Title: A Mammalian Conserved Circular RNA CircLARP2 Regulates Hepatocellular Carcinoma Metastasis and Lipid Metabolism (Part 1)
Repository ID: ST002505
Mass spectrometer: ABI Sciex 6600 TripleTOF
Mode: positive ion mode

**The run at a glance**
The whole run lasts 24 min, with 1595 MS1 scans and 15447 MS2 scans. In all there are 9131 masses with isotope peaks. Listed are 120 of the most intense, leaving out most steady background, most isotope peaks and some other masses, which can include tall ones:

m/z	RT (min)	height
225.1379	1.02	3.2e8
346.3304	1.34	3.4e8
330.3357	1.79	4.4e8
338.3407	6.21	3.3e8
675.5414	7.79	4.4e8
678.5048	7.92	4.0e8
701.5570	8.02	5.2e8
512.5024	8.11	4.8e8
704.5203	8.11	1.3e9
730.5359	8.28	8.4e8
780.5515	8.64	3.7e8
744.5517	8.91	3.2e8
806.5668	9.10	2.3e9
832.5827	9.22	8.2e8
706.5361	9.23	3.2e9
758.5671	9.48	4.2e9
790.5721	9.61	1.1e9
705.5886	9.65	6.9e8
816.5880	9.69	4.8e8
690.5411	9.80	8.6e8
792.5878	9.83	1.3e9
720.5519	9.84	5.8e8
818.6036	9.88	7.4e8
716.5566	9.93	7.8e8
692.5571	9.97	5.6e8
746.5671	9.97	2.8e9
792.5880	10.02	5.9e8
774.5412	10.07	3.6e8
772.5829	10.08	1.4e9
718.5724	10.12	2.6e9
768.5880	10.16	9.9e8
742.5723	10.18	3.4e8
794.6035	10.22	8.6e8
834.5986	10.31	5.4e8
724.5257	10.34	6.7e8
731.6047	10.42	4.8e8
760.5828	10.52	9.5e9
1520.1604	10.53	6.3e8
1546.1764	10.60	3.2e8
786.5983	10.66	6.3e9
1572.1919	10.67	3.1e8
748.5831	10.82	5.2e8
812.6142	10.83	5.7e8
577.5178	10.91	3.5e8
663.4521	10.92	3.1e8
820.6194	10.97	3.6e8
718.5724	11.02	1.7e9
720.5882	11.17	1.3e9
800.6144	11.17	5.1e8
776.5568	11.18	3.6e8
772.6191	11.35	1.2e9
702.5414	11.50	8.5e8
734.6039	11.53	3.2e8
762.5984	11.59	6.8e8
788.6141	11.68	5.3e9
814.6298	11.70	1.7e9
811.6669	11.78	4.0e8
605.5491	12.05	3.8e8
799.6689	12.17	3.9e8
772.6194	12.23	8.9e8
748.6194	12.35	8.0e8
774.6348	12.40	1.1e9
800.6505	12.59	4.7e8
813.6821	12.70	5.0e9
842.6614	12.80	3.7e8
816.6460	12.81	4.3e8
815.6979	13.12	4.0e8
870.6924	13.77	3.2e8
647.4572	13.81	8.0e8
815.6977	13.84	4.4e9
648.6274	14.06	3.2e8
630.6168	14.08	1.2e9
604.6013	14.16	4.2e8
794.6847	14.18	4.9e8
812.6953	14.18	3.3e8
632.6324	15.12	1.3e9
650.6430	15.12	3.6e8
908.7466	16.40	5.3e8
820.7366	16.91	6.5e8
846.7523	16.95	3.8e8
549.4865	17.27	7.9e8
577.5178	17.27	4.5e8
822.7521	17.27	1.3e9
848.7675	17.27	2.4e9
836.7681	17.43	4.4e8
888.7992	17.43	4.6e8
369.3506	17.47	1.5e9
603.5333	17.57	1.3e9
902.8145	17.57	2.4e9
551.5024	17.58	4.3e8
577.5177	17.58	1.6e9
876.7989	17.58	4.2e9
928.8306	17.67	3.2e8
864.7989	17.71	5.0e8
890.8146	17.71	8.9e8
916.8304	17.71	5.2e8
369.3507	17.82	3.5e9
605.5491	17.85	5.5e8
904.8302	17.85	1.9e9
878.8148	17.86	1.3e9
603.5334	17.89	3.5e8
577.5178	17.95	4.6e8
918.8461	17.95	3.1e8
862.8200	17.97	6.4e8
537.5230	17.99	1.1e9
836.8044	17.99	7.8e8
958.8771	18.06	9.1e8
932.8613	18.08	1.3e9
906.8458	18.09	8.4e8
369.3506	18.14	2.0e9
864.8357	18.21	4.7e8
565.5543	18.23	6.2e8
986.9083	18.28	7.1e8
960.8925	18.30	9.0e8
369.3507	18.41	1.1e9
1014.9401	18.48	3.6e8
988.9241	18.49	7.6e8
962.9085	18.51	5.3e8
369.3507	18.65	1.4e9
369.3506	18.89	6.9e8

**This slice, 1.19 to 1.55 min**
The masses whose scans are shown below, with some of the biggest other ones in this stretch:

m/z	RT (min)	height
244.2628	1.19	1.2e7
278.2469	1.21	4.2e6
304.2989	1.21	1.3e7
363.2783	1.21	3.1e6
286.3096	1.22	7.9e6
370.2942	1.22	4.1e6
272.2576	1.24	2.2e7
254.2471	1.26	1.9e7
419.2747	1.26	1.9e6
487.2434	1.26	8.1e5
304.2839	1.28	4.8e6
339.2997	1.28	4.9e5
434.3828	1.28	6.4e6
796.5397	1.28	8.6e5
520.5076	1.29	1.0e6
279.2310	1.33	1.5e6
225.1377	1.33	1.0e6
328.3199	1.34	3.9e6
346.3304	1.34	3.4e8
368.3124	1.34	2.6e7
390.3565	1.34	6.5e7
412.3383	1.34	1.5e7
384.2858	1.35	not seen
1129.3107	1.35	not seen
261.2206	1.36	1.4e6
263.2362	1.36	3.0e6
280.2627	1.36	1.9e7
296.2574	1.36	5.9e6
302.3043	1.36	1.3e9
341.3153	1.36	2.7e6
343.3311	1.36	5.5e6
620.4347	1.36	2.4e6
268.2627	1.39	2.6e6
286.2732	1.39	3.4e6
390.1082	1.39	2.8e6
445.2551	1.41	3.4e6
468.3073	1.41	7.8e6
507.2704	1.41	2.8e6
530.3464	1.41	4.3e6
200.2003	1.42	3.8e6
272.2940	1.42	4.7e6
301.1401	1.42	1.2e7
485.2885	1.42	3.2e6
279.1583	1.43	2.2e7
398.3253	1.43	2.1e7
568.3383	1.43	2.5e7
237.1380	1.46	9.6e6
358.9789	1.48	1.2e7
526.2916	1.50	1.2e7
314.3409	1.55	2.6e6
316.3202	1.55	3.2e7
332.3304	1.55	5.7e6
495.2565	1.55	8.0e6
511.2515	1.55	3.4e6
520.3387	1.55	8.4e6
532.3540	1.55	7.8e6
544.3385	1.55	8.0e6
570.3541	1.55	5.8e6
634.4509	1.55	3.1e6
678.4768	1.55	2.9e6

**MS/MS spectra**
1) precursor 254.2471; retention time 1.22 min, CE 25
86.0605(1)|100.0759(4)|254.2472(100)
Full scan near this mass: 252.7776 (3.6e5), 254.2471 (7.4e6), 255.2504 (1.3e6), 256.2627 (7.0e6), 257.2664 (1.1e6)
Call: Ion formula C16H32NO+; adduct and structure open. Possibly formed in the source.
Assigned peaks: 254.2472 C16H32NO+ (precursor); 100.0759 C5H10NO+; 86.0605 C4H8NO+

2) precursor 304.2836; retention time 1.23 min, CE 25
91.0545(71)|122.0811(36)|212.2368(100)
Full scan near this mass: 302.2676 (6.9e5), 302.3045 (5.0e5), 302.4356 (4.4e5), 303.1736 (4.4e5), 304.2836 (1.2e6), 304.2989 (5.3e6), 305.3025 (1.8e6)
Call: C17H38NO3+; most likely C17H37NO3 as [M+H]+. No structure assigned. The spectrum may be mixed.
Assigned peaks: 212.2368 C14H30N+ loss of C3H8O3; 122.0811 C4H12NO3+; 91.0545 C7H7+
Chance of each structure: CCCCCCCCCCCCCNCC(O)C(O)CO as [M+H]+ (in silico) (14%); 2,3-dihydroxypropoxy-dodecyl-dimethylazanium, CCCCCCCCCCCC[N+](C)(C)OCC(O)CO as [M]+ (4%); something else (82%)

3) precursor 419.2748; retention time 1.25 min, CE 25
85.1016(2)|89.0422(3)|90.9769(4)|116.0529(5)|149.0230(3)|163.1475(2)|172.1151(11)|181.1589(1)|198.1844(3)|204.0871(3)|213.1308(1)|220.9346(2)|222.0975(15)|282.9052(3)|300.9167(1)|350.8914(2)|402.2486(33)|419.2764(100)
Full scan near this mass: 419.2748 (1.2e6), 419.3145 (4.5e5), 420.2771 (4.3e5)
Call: Mass differences fit NH3 to 402.2486. By mass alone: 149.0230 C8H5O3+, 85.1016 C6H13+. Formula: undetermined. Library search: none.

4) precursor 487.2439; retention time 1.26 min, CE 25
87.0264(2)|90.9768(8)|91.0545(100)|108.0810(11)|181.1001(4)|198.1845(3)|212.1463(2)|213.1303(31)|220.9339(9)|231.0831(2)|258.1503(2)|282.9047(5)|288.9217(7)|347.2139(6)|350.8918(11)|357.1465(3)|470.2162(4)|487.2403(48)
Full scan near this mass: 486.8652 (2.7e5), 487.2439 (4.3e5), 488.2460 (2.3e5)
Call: Ion formula probably C26H40KO6+. This ion alone may not settle the call.
Assigned peaks: 487.2403 C26H40KO6+ (precursor); 347.2139 C23H32K+; 91.0545 C7H7+

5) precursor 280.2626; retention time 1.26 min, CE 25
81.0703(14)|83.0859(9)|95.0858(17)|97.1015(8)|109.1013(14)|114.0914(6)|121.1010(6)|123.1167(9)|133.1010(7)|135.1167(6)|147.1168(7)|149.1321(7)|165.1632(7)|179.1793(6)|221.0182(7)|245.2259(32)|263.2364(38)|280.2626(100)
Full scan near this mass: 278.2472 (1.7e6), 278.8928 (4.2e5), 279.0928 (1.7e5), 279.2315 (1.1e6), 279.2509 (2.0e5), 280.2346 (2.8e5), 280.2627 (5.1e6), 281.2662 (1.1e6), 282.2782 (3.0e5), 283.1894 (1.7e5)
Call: Ion formula C18H34NO+; adduct and structure open.
Assigned peaks: 280.2626 C18H34NO+ (precursor); 263.2364 C18H31O+ loss of NH3; 245.2259 C18H29+ loss of H2O + NH3; 179.1793 C13H23+; 165.1632 C12H21+; 149.1321 C11H17+; 147.1168 C11H15+; 135.1167 C10H15+; 133.1010 C10H13+; 123.1167 C9H15+; 121.1010 C9H13+; 114.0914 C6H12NO+; 109.1013 C8H13+; 97.1015 C7H13+; 95.0858 C7H11+; 83.0859 C6H11+; 81.0703 C6H9+

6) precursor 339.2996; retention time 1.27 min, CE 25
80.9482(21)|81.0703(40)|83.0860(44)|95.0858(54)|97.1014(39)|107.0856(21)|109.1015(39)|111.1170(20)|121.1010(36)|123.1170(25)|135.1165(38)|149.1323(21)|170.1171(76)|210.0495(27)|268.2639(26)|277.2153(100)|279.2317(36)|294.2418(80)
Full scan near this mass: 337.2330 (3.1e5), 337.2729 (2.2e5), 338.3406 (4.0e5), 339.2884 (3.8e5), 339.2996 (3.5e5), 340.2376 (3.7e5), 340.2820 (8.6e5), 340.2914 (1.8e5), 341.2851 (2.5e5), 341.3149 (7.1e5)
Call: Ion formula probably C20H39N2O2+. This ion alone may not settle the call. The spectrum may be mixed.
Assigned peaks: 279.2317 C18H31O2+ loss of C2H8N2; 268.2639 C17H34NO+ loss of C3H5NO; 170.1171 C9H16NO2+; 149.1323 C11H17+; 135.1165 C10H15+; 123.1170 C9H15+; 121.1010 C9H13+; 111.1170 C8H15+; 109.1015 C8H13+; 107.0856 C8H11+; 97.1014 C7H13+; 95.0858 C7H11+; 83.0860 C6H11+; 81.0703 C6H9+

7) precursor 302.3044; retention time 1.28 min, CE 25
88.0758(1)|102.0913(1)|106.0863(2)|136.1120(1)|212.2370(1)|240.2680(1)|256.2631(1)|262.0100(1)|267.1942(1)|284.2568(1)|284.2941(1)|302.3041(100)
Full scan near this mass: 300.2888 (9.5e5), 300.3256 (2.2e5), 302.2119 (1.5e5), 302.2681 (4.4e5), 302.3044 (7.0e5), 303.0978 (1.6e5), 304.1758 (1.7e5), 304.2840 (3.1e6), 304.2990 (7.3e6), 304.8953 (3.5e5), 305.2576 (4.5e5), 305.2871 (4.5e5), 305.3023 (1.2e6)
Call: Ion formula C18H40NO2+; adduct and structure open.
Assigned peaks: 302.3041 C18H40NO2+ (precursor); 284.2941 C18H38NO+ loss of H2O; 256.2631 C16H34NO+ loss of C2H6O; 240.2680 C16H34N+ loss of C2H6O2; 212.2370 C14H30N+ loss of C4H10O2; 106.0863 C4H12NO2+; 102.0913 C5H12NO+; 88.0758 C4H10NO+

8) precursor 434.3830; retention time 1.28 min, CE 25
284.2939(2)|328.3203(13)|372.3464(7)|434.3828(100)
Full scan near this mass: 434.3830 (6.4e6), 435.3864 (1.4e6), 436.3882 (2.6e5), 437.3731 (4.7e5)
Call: C24H52NO5+; most likely C24H51NO5 as [M+H]+. No structure assigned.
Assigned peaks: 434.3828 C24H52NO5+ (precursor); 372.3464 C22H46NO3+ loss of C2H6O2; 328.3203 C20H42NO2+
Chance of each structure for C24H51NO5 [M+H]+: CCCCCCCCCCCCCCN(CCOCCO)CCOCCOCCO (in silico) (21%); something else (79%)

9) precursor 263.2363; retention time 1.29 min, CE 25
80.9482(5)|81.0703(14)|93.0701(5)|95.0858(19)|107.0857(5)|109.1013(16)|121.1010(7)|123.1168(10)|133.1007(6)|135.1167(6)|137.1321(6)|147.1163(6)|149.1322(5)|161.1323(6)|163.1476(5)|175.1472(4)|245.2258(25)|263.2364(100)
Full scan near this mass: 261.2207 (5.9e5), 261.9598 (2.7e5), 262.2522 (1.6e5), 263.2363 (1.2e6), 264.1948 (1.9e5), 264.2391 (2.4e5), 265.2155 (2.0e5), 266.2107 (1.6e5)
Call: Comes out with scan 5, which has this ion among its fragments, so it may be a piece formed before the scan. From this scan alone: Ion formula C18H31O+; adduct and structure open. Likely class: Fatty Acyls.
Assigned peaks: 263.2364 C18H31O+ (precursor); 245.2258 C18H29+ loss of H2O; 175.1472 C13H19+ loss of C5H12O; 163.1476 C12H19+; 161.1323 C12H17+; 149.1322 C11H17+; 147.1163 C11H15+; 137.1321 C10H17+; 135.1167 C10H15+; 133.1007 C10H13+; 123.1168 C9H15+; 121.1010 C9H13+; 109.1013 C8H13+; 107.0857 C8H11+; 95.0858 C7H11+; 93.0701 C7H9+; 81.0703 C6H9+

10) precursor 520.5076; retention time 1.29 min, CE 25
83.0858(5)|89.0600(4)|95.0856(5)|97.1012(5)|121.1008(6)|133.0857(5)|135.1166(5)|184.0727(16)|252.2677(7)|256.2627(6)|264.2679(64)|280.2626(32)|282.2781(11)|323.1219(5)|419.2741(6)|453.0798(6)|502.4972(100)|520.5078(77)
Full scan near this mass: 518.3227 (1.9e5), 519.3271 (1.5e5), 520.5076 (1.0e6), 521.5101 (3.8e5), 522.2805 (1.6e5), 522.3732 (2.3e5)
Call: Level 3: Cer 18:1;O2/16:0 | C34H67NO3 | [M+H-H2O]+.
Assigned peaks: 520.5078 C34H66NO2+ (precursor); 502.4972 C34H64NO+ loss of H2O; 264.2679 C18H34N+; 256.2627 C16H34NO+; 135.1166 C10H15+; 121.1008 C9H13+; 97.1012 C7H13+; 95.0856 C7H11+; 83.0858 C6H11+

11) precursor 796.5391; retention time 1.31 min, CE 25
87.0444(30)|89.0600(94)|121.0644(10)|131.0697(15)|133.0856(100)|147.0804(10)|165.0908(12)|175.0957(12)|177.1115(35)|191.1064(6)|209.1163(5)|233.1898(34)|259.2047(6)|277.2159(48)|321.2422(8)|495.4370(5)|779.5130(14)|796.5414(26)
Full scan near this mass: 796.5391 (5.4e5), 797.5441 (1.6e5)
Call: C40H78NO14+; most likely C40H74O14 as [M+NH4]+. No structure assigned. Likely class: Benzene and substituted derivatives.
Assigned peaks: 796.5414 C40H78NO14+ (precursor); 321.2422 C20H33O3+; 277.2159 C18H29O2+; 233.1898 C16H25O+; 191.1064 C12H15O2+; 177.1115 C8H17O4+; 175.0957 C8H15O4+; 165.0908 C10H13O2+; 147.0804 C10H11O+; 133.0856 C6H13O3+; 131.0697 C6H11O3+; 121.0644 C8H9O+; 89.0600 C4H9O2+; 87.0444 C4H7O2+
Chance of each structure for C40H74O14 [M+NH4]+: Triton X-100.13, CC(C)(C)CC(C)(C)c1ccc(OCCOCCOCCOCCOCCOCCOCCOCCOCCOCCOCCOCCOCCO)cc1 (48%); CCCCCCCCc1ccc(OCCOCCOCCOCCOCCOCCOCCOCCOCCOCCOCCOCCOCCO)cc1 (15%); something else (37%)

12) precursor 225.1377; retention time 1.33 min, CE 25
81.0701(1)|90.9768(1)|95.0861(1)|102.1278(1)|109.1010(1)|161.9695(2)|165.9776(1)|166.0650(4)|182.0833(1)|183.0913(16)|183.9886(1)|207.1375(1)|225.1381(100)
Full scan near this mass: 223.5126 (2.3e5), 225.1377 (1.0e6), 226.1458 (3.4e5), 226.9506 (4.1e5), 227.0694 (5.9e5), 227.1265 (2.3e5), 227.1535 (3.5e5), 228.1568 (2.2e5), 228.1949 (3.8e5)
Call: C15H17N2+; most likely C15H16N2 as [M+H]+. No structure assigned.
Assigned peaks: 225.1381 C15H17N2+ (precursor); 183.0913 C12H11N2+ loss of C3H6; 166.0650 C12H8N+ loss of C3H9N; 95.0861 C7H11+; 81.0701 C6H9+

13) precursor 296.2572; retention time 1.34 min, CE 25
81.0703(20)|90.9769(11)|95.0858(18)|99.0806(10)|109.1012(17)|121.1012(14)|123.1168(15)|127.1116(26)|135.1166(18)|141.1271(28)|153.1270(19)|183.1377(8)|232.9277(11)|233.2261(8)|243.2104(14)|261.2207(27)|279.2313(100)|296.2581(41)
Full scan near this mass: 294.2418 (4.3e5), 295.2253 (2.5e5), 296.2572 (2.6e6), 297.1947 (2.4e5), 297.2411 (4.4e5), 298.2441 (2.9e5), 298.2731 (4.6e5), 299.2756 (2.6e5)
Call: Ion formula C18H34NO2+; adduct and structure open.
Assigned peaks: 296.2581 C18H34NO2+ (precursor); 279.2313 C18H31O2+ loss of NH3; 261.2207 C18H29O+ loss of H2O + NH3; 243.2104 C18H27+ loss of 2 H2O + NH3; 233.2261 C17H29+ loss of CH5NO2; 183.1377 C11H19O2+; 153.1270 C10H17O+; 141.1271 C9H17O+; 135.1166 C10H15+; 127.1116 C8H15O+; 123.1168 C9H15+; 121.1012 C9H13+; 109.1012 C8H13+; 99.0806 C6H11O+; 95.0858 C7H11+; 81.0703 C6H9+

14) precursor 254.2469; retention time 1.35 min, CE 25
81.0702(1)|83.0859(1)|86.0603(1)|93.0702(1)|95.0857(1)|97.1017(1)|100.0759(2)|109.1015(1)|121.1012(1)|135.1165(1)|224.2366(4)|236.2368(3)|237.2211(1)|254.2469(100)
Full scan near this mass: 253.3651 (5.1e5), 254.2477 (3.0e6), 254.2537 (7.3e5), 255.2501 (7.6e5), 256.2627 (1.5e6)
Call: Ion formula C16H32NO+; adduct and structure open. Possibly formed in the source.
Assigned peaks: 254.2469 C16H32NO+ (precursor); 237.2211 C16H29O+ loss of NH3; 236.2368 C16H30N+ loss of H2O; 224.2366 C15H30N+ loss of CH2O; 135.1165 C10H15+; 121.1012 C9H13+; 109.1015 C8H13+; 100.0759 C5H10NO+; 97.1017 C7H13+; 95.0857 C7H11+; 93.0702 C7H9+; 86.0603 C4H8NO+; 83.0859 C6H11+; 81.0702 C6H9+

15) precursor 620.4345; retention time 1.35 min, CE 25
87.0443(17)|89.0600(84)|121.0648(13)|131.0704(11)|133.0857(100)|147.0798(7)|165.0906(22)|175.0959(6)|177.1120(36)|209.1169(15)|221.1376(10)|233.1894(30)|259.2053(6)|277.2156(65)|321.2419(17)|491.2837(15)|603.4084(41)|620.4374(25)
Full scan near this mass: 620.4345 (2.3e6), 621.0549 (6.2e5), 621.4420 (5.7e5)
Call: [M+NH4]+ of C32H58O10; best candidate, uncertain: Igepal CA, CC(C)(C)CC(C)(C)c1ccc(OCCOCCOCCOCCOCCOCCOCCOCCOCCO)cc1. Likely class: Benzene and substituted derivatives.
Assigned peaks: 620.4374 C32H62NO10+ (precursor); 321.2419 C20H33O3+; 277.2156 C18H29O2+; 259.2053 C18H27O+; 233.1894 C16H25O+; 221.1376 C10H21O5+; 209.1169 C12H17O3+; 177.1120 C8H17O4+; 175.0959 C8H15O4+; 165.0906 C10H13O2+; 147.0798 C10H11O+; 133.0857 C6H13O3+; 131.0704 C6H11O3+; 121.0648 C8H9O+; 89.0600 C4H9O2+; 87.0443 C4H7O2+
Chance of each structure for C32H58O10 [M+NH4]+: Igepal CA, CC(C)(C)CC(C)(C)c1ccc(OCCOCCOCCOCCOCCOCCOCCOCCOCCO)cc1 (65%); CCCCCCCCc1ccc(OCCOCCOCCOCCOCCOCCOCCOCCOCCO)cc1 (6%); something else (29%)

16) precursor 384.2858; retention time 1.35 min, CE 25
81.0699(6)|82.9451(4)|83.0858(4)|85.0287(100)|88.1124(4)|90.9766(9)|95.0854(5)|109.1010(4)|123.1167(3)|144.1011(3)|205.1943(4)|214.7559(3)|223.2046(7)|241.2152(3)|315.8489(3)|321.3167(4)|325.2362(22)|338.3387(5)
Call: By mass alone: 95.0854 C7H11+, 85.0287 C4H5O2+, 81.0699 C6H9+. Formula: undetermined. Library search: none.

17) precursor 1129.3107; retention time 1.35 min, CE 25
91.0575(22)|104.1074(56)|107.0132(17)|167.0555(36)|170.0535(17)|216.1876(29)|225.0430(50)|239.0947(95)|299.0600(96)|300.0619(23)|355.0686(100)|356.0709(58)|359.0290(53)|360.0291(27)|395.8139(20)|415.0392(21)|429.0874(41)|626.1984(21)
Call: Likely siloxane background ion.

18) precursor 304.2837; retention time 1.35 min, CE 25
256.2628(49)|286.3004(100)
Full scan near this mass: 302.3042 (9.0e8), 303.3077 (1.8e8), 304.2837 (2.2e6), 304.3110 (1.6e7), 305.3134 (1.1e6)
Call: Ion formula probably C17H38NO3+. A better scan would help confirm this. The spectrum may be mixed.

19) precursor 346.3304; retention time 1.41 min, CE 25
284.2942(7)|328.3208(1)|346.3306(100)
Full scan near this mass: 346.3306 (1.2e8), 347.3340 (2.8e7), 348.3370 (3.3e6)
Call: Tentatively 2-[2-(2-hydroxyethoxy)ethyl-tetradecylamino]ethanol, CCCCCCCCCCCCCCN(CCO)CCOCCO or a related isomer (C20H43NO3, [M+H]+).
Assigned peaks: 346.3306 C20H44NO3+ (precursor); 328.3208 C20H42NO2+ loss of H2O; 284.2942 C18H38NO+ loss of C2H6O2

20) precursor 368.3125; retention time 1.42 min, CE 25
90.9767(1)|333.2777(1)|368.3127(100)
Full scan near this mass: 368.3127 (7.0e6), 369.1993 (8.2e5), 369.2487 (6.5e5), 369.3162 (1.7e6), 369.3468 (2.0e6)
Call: Elutes with scan 19, and together they fit one molecule, C20H43NO3, as [M+H]+ there and [M+Na]+ here. That would make the ion C20H43NNaO3+.

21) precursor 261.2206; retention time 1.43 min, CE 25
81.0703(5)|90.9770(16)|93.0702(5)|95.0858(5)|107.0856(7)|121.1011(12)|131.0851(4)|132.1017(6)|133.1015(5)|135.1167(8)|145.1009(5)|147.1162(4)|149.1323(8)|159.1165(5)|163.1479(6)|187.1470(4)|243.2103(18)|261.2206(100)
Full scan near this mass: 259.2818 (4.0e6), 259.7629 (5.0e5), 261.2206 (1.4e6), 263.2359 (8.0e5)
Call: Comes out with scan 13, whose fragments include this mass, so it may be a piece formed before the scan. Without that clue: Mass differences fit H2O to 243.2103. By mass alone: 163.1479 C12H19+, 159.1165 C12H15+, 149.1323 C11H17+, 145.1009 C11H13+, 135.1167 C10H15+, 133.1015 C10H13+, 131.0851 C10H11+, 121.1011 C9H13+, 107.0856 C8H11+, 95.0858 C7H11+, 93.0702 C7H9+, 81.0703 C6H9+. Formula: undetermined. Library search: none.

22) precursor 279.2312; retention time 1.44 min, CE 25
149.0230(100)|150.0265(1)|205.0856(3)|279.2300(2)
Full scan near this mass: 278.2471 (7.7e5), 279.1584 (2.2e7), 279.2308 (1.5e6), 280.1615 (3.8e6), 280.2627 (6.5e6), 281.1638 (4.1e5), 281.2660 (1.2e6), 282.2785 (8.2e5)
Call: Ion formula C18H31O2+; adduct and structure open. A better scan would help confirm this. Some main peaks are unassigned, so the spectrum may be mixed. The spectrum may be mixed.

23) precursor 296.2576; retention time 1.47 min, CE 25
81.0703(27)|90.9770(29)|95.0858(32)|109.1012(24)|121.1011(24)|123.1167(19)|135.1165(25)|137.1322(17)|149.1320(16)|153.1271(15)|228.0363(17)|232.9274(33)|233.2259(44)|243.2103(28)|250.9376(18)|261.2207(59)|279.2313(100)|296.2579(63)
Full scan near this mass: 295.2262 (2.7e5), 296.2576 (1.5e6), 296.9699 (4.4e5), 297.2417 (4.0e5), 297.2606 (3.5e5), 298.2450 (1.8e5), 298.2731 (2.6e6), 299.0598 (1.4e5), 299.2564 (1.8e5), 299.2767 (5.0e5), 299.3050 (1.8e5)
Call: Ion formula C18H34NO2+; adduct and structure open.
Assigned peaks: 296.2579 C18H34NO2+ (precursor); 279.2313 C18H31O2+ loss of NH3; 261.2207 C18H29O+ loss of H2O + NH3; 243.2103 C18H27+ loss of 2 H2O + NH3; 233.2259 C17H29+ loss of CH5NO2; 153.1271 C10H17O+; 149.1320 C11H17+; 137.1322 C10H17+; 135.1165 C10H15+; 123.1167 C9H15+; 121.1011 C9H13+; 109.1012 C8H13+; 95.0858 C7H11+; 81.0703 C6H9+

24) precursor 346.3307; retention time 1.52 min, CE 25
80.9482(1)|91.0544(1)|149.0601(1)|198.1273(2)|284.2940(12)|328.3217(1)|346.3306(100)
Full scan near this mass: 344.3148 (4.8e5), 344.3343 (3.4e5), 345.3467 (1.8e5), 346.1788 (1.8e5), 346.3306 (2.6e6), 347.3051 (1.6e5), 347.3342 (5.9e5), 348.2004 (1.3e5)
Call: Ion formula C20H44NO3+; adduct and structure open.
Assigned peaks: 346.3306 C20H44NO3+ (precursor); 328.3217 C20H42NO2+ loss of H2O; 284.2940 C18H38NO+ loss of C2H6O2; 91.0544 C7H7+
Chance of each structure for C20H43NO3 [M+H]+: 2-[2-(2-hydroxyethoxy)ethyl-tetradecylamino]ethanol, CCCCCCCCCCCCCCN(CCO)CCOCCO (38%); something else (62%)

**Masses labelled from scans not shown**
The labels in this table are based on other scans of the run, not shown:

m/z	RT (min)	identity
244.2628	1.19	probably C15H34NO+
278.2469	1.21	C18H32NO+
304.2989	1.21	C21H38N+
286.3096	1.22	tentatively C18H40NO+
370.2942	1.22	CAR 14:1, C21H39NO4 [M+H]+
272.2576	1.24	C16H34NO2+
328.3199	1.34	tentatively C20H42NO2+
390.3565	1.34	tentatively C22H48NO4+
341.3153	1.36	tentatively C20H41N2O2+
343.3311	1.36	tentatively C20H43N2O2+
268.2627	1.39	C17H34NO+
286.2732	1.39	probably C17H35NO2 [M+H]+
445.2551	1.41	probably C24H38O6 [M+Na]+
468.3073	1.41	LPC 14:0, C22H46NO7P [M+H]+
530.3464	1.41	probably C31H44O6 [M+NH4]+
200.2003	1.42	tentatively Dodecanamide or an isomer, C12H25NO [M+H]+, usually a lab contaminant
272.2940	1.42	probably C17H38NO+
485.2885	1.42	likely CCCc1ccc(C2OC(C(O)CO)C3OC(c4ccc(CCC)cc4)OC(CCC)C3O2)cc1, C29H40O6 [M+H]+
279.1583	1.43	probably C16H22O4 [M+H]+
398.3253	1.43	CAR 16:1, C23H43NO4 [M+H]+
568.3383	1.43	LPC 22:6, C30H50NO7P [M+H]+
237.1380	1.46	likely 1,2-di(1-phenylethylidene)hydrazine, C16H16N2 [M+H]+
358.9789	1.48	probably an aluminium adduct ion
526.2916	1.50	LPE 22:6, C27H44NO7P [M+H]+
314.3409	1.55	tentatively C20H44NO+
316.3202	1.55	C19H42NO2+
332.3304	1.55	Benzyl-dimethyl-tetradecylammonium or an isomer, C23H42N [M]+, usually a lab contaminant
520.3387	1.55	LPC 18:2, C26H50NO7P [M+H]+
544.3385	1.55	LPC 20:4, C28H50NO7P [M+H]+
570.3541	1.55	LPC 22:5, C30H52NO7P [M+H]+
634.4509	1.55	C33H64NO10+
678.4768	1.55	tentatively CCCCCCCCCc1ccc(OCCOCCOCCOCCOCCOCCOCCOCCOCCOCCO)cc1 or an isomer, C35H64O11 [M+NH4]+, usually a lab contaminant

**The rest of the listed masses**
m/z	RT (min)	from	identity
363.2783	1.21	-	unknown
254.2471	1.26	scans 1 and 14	C16H32NO+
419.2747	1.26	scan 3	unknown
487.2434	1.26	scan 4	tentatively C26H40KO6+
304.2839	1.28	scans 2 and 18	probably C17H37NO3 [M+H]+ (the spectrum may be mixed)
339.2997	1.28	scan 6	tentatively C20H39N2O2+ (the spectrum may be mixed)
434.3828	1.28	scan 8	probably C24H51NO5 [M+H]+
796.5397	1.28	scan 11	probably C40H74O14 [M+NH4]+
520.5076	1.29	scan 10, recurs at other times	Cer 18:1;O2/16:0, C34H67NO3 [M+H-H2O]+ (perhaps background, or a peak's tail)
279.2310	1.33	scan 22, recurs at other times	probably C18H31O2+ (the spectrum may be mixed) (perhaps background, or a peak's tail)
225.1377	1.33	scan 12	probably C15H16N2 [M+H]+
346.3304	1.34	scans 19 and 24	tentatively 2-[2-(2-hydroxyethoxy)ethyl-tetradecylamino]ethanol or an isomer, C20H43NO3 [M+H]+, usually a lab contaminant
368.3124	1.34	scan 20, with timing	probably [M+Na]+ of the molecule that gives 346.3304 (C20H43NO3), usually a lab contaminant
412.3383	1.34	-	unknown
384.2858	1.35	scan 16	unknown
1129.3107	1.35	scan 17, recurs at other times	probably a siloxane background ion (not in the survey scan, so doubtful) (perhaps background, or a peak's tail)
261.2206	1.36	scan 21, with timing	probably an in-source fragment of the molecule that gives 296.2574 (C18H34NO2+)
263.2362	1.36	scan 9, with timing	C18H31O+, probably an in-source fragment of the molecule that gives 280.2627 (C18H34NO+)
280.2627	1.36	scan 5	C18H34NO+
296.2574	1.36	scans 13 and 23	C18H34NO2+
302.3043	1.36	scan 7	C18H40NO2+
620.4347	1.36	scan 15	tentatively Igepal CA, C32H58O10 [M+NH4]+, usually a lab contaminant
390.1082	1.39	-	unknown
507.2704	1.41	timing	probably [M+Na]+ of the molecule that gives 485.2885 (C29H40O6)
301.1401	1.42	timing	probably [M+Na]+ of the molecule that gives 279.1583 (C16H22O4)
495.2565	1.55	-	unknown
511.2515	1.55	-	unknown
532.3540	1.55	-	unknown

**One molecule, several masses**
- At 1.34 min, 2 masses probably come from one molecule, tentatively 2-[2-(2-hydroxyethoxy)ethyl-tetradecylamino]ethanol or an isomer (C20H43NO3), usually a lab contaminant: 346.3304 [M+H]+ and 368.3124 [M+Na]+.
- At 1.42 min, 2 masses probably come from one molecule, likely CCCc1ccc(C2OC(C(O)CO)C3OC(c4ccc(CCC)cc4)OC(CCC)C3O2)cc1 (C29H40O6): 485.2885 [M+H]+ and 507.2704 [M+Na]+.
- At 1.43 min, 2 masses probably come from one molecule, C16H22O4: 279.1583 [M+H]+ and 301.1401 [M+Na]+.